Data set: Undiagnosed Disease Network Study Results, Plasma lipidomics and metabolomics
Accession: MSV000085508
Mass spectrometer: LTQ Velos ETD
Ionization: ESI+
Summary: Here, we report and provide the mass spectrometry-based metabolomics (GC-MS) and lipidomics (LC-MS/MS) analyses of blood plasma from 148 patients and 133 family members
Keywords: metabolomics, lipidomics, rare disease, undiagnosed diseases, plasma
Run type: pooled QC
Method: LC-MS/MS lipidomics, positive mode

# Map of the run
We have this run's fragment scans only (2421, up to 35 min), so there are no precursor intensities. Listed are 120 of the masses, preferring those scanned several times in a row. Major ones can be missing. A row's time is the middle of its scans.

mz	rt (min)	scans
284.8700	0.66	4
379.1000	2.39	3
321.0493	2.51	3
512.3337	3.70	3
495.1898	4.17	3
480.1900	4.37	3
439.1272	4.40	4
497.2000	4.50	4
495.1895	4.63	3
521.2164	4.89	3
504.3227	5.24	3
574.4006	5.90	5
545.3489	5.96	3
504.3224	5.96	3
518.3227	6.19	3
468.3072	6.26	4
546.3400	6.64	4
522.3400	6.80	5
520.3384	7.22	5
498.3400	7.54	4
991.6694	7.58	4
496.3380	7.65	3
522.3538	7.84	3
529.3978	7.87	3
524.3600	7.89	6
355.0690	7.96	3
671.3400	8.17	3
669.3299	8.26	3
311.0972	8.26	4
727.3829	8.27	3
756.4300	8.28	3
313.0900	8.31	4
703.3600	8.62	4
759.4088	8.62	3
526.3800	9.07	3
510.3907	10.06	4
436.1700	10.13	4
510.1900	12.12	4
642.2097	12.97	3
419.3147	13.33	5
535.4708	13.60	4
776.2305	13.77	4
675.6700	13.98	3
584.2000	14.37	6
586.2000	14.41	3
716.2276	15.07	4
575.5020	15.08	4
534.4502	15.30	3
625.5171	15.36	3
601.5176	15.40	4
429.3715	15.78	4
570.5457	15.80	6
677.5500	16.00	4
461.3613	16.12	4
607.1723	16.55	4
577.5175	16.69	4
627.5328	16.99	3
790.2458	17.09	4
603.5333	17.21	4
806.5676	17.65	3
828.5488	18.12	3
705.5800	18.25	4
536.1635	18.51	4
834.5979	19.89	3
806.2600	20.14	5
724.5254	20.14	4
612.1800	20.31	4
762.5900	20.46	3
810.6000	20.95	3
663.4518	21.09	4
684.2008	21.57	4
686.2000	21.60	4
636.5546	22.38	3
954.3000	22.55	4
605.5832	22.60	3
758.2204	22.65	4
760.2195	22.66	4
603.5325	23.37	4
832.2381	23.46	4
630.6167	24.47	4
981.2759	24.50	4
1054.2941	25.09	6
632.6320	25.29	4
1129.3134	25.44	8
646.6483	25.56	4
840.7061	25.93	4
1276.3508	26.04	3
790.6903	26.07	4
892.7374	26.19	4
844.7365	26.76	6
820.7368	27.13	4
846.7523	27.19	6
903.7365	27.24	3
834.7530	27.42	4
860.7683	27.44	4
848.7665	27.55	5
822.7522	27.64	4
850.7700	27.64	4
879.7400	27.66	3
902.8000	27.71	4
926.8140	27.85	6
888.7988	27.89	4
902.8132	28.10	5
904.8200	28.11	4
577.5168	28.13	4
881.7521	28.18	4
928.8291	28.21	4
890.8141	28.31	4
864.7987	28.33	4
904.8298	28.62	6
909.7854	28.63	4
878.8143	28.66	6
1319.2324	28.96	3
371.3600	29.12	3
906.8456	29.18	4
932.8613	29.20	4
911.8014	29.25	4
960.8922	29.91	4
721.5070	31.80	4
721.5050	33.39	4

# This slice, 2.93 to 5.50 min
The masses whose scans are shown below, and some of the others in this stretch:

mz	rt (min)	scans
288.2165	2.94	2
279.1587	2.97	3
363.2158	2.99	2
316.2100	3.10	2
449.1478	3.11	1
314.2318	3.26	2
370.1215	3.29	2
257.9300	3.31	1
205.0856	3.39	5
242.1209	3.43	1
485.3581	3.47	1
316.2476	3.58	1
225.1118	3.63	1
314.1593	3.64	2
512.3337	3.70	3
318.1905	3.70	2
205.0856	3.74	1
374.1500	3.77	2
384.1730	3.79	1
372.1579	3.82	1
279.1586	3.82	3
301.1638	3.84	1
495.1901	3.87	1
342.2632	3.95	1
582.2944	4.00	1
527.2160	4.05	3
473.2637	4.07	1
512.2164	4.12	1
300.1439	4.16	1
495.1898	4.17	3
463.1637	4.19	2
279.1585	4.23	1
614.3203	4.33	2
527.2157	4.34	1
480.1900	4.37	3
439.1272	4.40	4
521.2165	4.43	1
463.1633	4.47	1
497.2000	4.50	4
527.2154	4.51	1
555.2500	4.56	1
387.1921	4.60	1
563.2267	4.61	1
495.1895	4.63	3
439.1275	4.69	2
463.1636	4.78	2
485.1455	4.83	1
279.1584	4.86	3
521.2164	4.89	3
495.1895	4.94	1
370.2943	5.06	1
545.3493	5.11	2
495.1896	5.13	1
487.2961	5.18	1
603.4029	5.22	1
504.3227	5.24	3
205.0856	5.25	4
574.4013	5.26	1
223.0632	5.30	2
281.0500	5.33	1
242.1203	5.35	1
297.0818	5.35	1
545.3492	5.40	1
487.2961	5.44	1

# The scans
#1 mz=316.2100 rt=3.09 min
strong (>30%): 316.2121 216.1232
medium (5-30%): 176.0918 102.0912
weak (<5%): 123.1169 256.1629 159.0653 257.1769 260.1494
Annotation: C16H30NO5+; most likely C16H29NO5 as [M+H]+. No structure assigned. Estimated probability 0.77.
Ranked candidates for C16H29NO5 [M+H]+: COC(=O)CCC(=O)OCCN1C(C)(C)CC(O)CC1(C)C: 0.37 | C=C(CC(=O)OC)OOCCN1C(C)(C)CC(O)CC1(C)C: 0.17 | other: 0.46
Peaks: 316.2121 C16H30NO5+ (precursor) | 260.1494 C12H22NO5+ | 216.1232 C10H18NO4+ | 176.0918 C7H14NO4+ | 159.0653 C7H11O4+ | 123.1169 C9H15+ | 102.0912 C5H12NO+

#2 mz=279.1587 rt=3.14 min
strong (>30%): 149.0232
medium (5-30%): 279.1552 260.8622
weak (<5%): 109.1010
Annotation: [M+H]+ of C16H22O4; a weak lead is Dibutyl phthalate, CCCCOC(=O)c1ccccc1C(=O)OCCCC or something close to it. Estimated probability 0.51. Class: Benzene and substituted derivatives.
Peaks: 149.0232 C8H5O3+

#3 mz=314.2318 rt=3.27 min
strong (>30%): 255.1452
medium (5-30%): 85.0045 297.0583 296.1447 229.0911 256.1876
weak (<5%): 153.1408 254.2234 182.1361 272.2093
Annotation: Best ion formula, uncertain: C17H32NO4+.

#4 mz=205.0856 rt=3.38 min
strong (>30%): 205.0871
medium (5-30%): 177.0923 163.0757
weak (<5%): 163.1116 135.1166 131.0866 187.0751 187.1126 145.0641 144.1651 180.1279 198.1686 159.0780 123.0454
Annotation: Best ion formula, uncertain: C12H13O3+.

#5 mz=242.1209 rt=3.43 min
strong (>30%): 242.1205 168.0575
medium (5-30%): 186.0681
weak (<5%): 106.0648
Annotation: Best ion formula, uncertain: C12H20NO2S+. A better scan would help confirm this.

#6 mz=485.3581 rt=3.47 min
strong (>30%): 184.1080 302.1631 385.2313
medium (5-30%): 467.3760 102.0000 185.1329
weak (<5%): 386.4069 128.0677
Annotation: Best ion formula, uncertain: C26H49N2O6+. A better scan would help confirm this.

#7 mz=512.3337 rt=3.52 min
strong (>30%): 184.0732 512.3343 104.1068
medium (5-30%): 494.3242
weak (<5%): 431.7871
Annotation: A weak lead: LPC 16:0;O, C24H50NO8P, [M+H]+. Estimated probability 0.99.
Peaks: 512.3343 C24H51NO8P+ (precursor) | 494.3242 C24H49NO7P+ | 184.0732 C5H15NO4P+ | 104.1068 C5H14NO+

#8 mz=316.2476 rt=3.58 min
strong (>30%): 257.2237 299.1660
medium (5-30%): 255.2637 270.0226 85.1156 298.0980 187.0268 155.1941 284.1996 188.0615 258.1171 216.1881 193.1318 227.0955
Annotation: Ion formula C17H34NO4+; adduct and structure open. A better scan would help confirm this. Much of the strong signal is not assigned to this ion.

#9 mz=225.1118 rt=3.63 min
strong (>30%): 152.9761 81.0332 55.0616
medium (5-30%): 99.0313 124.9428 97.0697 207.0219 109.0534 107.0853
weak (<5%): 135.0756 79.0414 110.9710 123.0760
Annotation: Ion formula C12H17O4+; adduct and structure open. A better scan would help confirm this. Much of the strong signal is not assigned to this ion.

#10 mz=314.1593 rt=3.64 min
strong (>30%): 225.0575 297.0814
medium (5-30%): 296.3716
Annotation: Ion formula C15H24NO6+; adduct and structure open. A better scan would help confirm this. Much of the strong signal is not assigned to this ion.

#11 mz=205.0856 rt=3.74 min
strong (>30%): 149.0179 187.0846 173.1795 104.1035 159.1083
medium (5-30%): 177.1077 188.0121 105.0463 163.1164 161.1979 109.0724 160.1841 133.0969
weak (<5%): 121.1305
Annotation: Best ion formula, uncertain: C12H13O3+. A better scan would help confirm this. Much of the strong signal is not assigned to this ion.

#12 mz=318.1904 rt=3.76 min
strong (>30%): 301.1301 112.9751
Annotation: Best ion formula, uncertain: C15H28NO6+. A better scan would help confirm this. Much of the strong signal is not assigned to this ion.

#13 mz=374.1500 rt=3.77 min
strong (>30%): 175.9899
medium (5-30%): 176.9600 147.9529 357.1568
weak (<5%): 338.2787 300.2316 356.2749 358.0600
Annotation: Best ion formula, uncertain: C19H21FN3O4+. A better scan would help confirm this. Estimated probability 0.74.

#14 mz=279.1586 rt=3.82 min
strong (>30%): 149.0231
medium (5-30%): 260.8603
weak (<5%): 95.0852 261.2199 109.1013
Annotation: [M+H]+ of C16H22O4; a weak lead is Dibutyl phthalate, CCCCOC(=O)c1ccccc1C(=O)OCCCC or something close to it. Estimated probability 0.51.
Peaks: 149.0231 C8H5O3+ | 95.0852 C7H11+

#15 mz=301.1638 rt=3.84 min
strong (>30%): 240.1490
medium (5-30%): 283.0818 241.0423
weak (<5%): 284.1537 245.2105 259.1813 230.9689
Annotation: Best ion formula, uncertain: C15H25O6+. Another ion of the same compound would help confirm this. Much of the strong signal is not assigned to this ion.

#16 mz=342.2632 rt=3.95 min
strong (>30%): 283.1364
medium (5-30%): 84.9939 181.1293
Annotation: Ion formula C19H36NO4+; adduct and structure open. A better scan would help confirm this. Much of the strong signal is not assigned to this ion.

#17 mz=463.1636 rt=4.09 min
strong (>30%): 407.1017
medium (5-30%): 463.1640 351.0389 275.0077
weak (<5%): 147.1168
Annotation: Precursor loses C4H8 to 407.1017. Tentative formulas, best first: C20H33O8P2+ 0.43. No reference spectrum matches.

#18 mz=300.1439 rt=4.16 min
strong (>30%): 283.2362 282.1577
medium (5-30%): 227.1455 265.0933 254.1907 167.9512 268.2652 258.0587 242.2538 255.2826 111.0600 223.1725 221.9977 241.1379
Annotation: Best ion formula, uncertain: C14H22NO6+. A better scan would help confirm this. Much of the strong signal is not assigned to this ion.

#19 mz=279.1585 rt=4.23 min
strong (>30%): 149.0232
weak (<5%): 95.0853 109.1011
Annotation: [M+H]+ of C16H22O4; a weak lead is Dibutyl phthalate, CCCCOC(=O)c1ccccc1C(=O)OCCCC or something close to it. Estimated probability 0.52.
Peaks: 149.0232 C8H5O3+

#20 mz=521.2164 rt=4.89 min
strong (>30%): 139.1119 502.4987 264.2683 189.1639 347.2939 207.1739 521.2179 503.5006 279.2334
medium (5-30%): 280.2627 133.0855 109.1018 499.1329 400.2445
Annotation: By mass alone: 139.1119 C9H15O+, 133.0855 C6H13O3+. No confident formula. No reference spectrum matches.

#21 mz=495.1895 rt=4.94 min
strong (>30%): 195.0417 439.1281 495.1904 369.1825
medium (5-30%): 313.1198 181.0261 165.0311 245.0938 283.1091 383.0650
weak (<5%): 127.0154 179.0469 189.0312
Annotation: Precursor loses C4H8 to 439.1281. Tentative formulas, best first: C21H37O9P2+ 0.84. The first would be C21H36O9P2 as [M+H]+. Assuming C21H37O9P2+: assigned product ions: 439.1281 C17H29O9P2+, 383.0650 C13H21O9P2+, 369.1825 C19H30O5P+, 313.1198 C15H22O5P+, 283.1091 C14H20O4P+, 245.0938 C11H18O4P+, 195.0417 C6H12O5P+, 181.0261 C5H10O5P+, 165.0311 C5H10O4P+, 127.0154 C2H8O4P+. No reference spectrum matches.

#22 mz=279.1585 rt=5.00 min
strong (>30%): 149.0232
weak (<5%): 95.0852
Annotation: [M+H]+ of C16H22O4; a weak lead is Dibutyl phthalate, CCCCOC(=O)c1ccccc1C(=O)OCCCC or something close to it. Estimated probability 0.52.
Peaks: 149.0232 C8H5O3+

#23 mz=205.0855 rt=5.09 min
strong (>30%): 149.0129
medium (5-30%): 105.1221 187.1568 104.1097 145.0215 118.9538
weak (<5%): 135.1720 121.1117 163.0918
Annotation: Best ion formula, uncertain: C12H13O3+. A better scan would help confirm this. Much of the strong signal is not assigned to this ion.

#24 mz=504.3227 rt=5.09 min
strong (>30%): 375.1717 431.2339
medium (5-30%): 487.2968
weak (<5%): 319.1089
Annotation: Best ion formula, uncertain: C29H47NO4P+. Estimated probability 0.59.
Ranked candidates for C29H43O4P [M+NH4]+: CC(C)(C)c1cc2c(c(C(C)(C)C)c1)OP(=O)(O)Oc1c(cc(C(C)(C)C)cc1C(C)(C)C)C2: 0.47 | other: 0.53
Peaks: 487.2968 C29H44O4P+ | 431.2339 C25H36O4P+ | 375.1717 C21H28O4P+ | 319.1089 C17H20O4P+

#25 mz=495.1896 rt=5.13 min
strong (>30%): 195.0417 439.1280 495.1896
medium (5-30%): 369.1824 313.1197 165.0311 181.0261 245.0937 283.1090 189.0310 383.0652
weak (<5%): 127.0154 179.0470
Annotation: Precursor loses C4H8 to 439.1280. Tentative formulas, best first: C21H37O9P2+ 0.86. The first would be C21H36O9P2 as [M+H]+. Assuming C21H37O9P2+: fragment formulas: 439.1280 C17H29O9P2+, 383.0652 C13H21O9P2+, 369.1824 C19H30O5P+, 313.1197 C15H22O5P+, 283.1090 C14H20O4P+, 245.0937 C11H18O4P+, 195.0417 C6H12O5P+, 189.0310 C7H10O4P+, 181.0261 C5H10O5P+, 165.0311 C5H10O4P+. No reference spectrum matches.

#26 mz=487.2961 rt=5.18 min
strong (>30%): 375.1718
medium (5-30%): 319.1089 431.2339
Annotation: [M+H]+ of C29H43O4P; best candidate, uncertain: CC(C)(C)c1cc2c(c(C(C)(C)C)c1)OP(=O)(O)Oc1c(cc(C(C)(C)C)cc1C(C)(C)C)C2. Estimated probability 0.53.
Ranked candidates for C29H43O4P [M+H]+: CC(C)(C)c1cc2c(c(C(C)(C)C)c1)OP(=O)(O)Oc1c(cc(C(C)(C)C)cc1C(C)(C)C)C2: 0.53 | CC(C)(C)c1ccc2c(C(C)(C)C)c1Cc1c(C(C)(C)C)ccc(c1C(C)(C)C)OP(=O)(O)O2: 0.04 | COP1(=O)Oc2c(cc(C(C)(C)C)cc2C(C)(C)C)-c2cc(C(C)(C)C)cc(C(C)(C)C)c2O1: 0.04 | CC(C)(C)c1cc2c(c(C(C)(C)C)c1)Cc1c(cc(C(C)(C)C)cc1C(C)(C)C)OP(=O)(O)O2: 0.04 | other: 0.35
Peaks: 431.2339 C25H36O4P+ | 375.1718 C21H28O4P+ | 319.1089 C17H20O4P+

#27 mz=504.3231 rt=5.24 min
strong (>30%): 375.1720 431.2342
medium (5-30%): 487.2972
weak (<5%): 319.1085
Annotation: Appears at about the same time as scan 26, and the two masses fit one molecule, C29H43O4P, as [M+H]+ there and [M+NH4]+ here. So this ion is probably C29H47NO4P+.
Ranked candidates for C29H43O4P [M+NH4]+: CC(C)(C)c1cc2c(c(C(C)(C)C)c1)OP(=O)(O)Oc1c(cc(C(C)(C)C)cc1C(C)(C)C)C2: 0.47 | other: 0.53
Peaks: 487.2972 C29H44O4P+ | 431.2342 C25H36O4P+ | 375.1720 C21H28O4P+ | 319.1085 C17H20O4P+

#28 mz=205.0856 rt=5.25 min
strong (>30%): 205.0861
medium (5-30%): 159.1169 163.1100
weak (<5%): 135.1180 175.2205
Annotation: Best ion formula, uncertain: C12H13O3+. A better scan would help confirm this.

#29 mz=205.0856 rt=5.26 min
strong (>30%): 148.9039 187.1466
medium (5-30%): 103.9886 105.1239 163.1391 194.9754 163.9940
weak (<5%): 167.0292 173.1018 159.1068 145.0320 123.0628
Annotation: Best ion formula, uncertain: C12H13O3+. A better scan would help confirm this. Much of the strong signal is not assigned to this ion.

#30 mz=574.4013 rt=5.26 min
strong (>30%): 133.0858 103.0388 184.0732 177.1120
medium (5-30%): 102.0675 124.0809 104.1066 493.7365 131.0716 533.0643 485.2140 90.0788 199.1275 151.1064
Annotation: By mass alone: 133.0858 C6H13O3+, 104.1066 C5H14NO+, 103.0388 C4H7O3+. No confident formula. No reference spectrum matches.

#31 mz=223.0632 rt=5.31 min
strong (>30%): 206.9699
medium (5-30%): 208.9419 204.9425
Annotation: Likely siloxane background ion. A better scan would help confirm this. Estimated probability 0.93.

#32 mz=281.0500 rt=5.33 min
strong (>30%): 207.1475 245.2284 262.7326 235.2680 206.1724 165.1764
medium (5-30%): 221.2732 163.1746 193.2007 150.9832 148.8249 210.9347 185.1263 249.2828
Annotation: No confident formula. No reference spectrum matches.

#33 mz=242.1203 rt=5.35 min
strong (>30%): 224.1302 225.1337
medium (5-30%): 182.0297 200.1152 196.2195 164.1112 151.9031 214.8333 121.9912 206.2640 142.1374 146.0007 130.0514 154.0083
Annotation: Best ion formula, uncertain: C12H20NO2S+. A better scan would help confirm this. Much of the strong signal is not assigned to this ion.

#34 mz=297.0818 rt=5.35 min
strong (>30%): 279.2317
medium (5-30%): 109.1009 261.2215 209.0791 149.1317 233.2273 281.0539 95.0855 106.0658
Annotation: By mass alone: 95.0855 C7H11+. No confident formula. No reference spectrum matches.

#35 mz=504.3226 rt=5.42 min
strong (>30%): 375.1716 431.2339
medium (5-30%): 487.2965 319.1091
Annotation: This mass peaks at the same time as that of scan 26, and together they fit one molecule, C29H43O4P, as [M+H]+ there and [M+NH4]+ here. That would make the ion C29H47NO4P+.
Ranked candidates for C29H43O4P [M+NH4]+: CC(C)(C)c1cc2c(c(C(C)(C)C)c1)OP(=O)(O)Oc1c(cc(C(C)(C)C)cc1C(C)(C)C)C2: 0.47 | other: 0.53
Peaks: 487.2965 C29H44O4P+ | 431.2339 C25H36O4P+ | 375.1716 C21H28O4P+ | 319.1091 C17H20O4P+

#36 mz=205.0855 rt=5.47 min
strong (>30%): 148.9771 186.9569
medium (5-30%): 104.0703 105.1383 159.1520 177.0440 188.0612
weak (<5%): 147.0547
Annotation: Best ion formula, uncertain: C12H13O3+. A better scan would help confirm this. Much of the strong signal is not assigned to this ion.

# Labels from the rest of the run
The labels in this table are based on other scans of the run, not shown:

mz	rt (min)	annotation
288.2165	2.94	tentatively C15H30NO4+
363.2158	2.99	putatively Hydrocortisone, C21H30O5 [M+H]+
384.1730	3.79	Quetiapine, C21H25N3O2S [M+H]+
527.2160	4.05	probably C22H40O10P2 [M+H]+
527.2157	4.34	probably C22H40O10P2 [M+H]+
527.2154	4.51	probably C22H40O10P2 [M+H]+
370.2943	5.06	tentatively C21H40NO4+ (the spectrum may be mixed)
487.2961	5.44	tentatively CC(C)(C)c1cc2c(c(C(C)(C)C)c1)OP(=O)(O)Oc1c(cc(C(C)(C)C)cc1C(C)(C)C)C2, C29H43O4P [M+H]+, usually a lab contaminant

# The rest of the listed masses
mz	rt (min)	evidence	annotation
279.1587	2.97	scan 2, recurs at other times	tentatively Dibutyl phthalate or an isomer, C16H22O4 [M+H]+, usually a lab contaminant (perhaps background, or a peak's tail)
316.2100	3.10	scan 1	probably C16H29NO5 [M+H]+
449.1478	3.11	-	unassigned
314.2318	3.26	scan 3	tentatively C17H32NO4+
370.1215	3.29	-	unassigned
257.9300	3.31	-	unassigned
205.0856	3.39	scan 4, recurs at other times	tentatively C12H13O3+ (perhaps background, or a peak's tail)
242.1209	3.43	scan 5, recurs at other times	tentatively C12H20NO2S+ (perhaps background, or a peak's tail)
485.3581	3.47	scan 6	tentatively C26H49N2O6+
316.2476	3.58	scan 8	probably C17H34NO4+ (the spectrum may be mixed)
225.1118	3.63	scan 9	probably C12H17O4+ (the spectrum may be mixed)
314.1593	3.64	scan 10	probably C15H24NO6+ (the spectrum may be mixed)
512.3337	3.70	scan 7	tentatively LPC 16:0;O, C24H50NO8P [M+H]+
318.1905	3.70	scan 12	tentatively C15H28NO6+ (the spectrum may be mixed)
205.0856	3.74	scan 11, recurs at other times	tentatively C12H13O3+ (the spectrum may be mixed) (perhaps background, or a peak's tail)
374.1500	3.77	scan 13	tentatively C19H21FN3O4+
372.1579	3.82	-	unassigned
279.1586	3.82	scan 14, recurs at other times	tentatively Dibutyl phthalate or an isomer, C16H22O4 [M+H]+, usually a lab contaminant (perhaps background, or a peak's tail)
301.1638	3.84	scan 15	tentatively C15H25O6+ (the spectrum may be mixed)
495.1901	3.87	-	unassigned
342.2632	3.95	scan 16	probably C19H36NO4+ (the spectrum may be mixed)
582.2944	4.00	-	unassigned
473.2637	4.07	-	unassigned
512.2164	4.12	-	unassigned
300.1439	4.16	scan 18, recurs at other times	tentatively C14H22NO6+ (the spectrum may be mixed) (perhaps background, or a peak's tail)
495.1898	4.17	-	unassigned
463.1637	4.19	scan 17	unassigned
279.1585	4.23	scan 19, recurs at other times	tentatively Dibutyl phthalate or an isomer, C16H22O4 [M+H]+, usually a lab contaminant (perhaps background, or a peak's tail)
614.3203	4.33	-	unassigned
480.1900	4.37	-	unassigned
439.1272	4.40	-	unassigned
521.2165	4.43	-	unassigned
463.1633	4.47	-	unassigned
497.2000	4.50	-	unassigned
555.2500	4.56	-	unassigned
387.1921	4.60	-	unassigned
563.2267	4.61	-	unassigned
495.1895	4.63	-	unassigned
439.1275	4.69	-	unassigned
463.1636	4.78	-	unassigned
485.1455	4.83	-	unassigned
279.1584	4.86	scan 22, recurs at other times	tentatively Dibutyl phthalate or an isomer, C16H22O4 [M+H]+, usually a lab contaminant (perhaps background, or a peak's tail)
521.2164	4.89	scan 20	unassigned
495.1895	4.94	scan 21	unassigned
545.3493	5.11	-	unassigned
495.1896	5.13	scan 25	unassigned
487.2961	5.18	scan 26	tentatively CC(C)(C)c1cc2c(c(C(C)(C)C)c1)OP(=O)(O)Oc1c(cc(C(C)(C)C)cc1C(C)(C)C)C2, C29H43O4P [M+H]+, usually a lab contaminant
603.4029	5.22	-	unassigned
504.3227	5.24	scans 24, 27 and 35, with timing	probably [M+NH4]+ of the molecule that gives 487.2961 (C29H43O4P), usually a lab contaminant
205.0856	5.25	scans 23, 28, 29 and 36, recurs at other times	tentatively C12H13O3+ (the spectrum may be mixed) (perhaps background, or a peak's tail)
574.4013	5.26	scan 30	unassigned
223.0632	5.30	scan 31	probably a siloxane background ion
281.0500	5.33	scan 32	unassigned
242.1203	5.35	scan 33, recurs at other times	tentatively C12H20NO2S+ (the spectrum may be mixed) (perhaps background, or a peak's tail)
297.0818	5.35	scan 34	unassigned
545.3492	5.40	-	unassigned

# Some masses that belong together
- At 5.18 min, 2 masses probably come from one molecule, tentatively CC(C)(C)c1cc2c(c(C(C)(C)C)c1)OP(=O)(O)Oc1c(cc(C(C)(C)C)cc1C(C)(C)C)C2 (C29H43O4P), usually a lab contaminant: 487.2961 [M+H]+ and 504.3227 [M+NH4]+.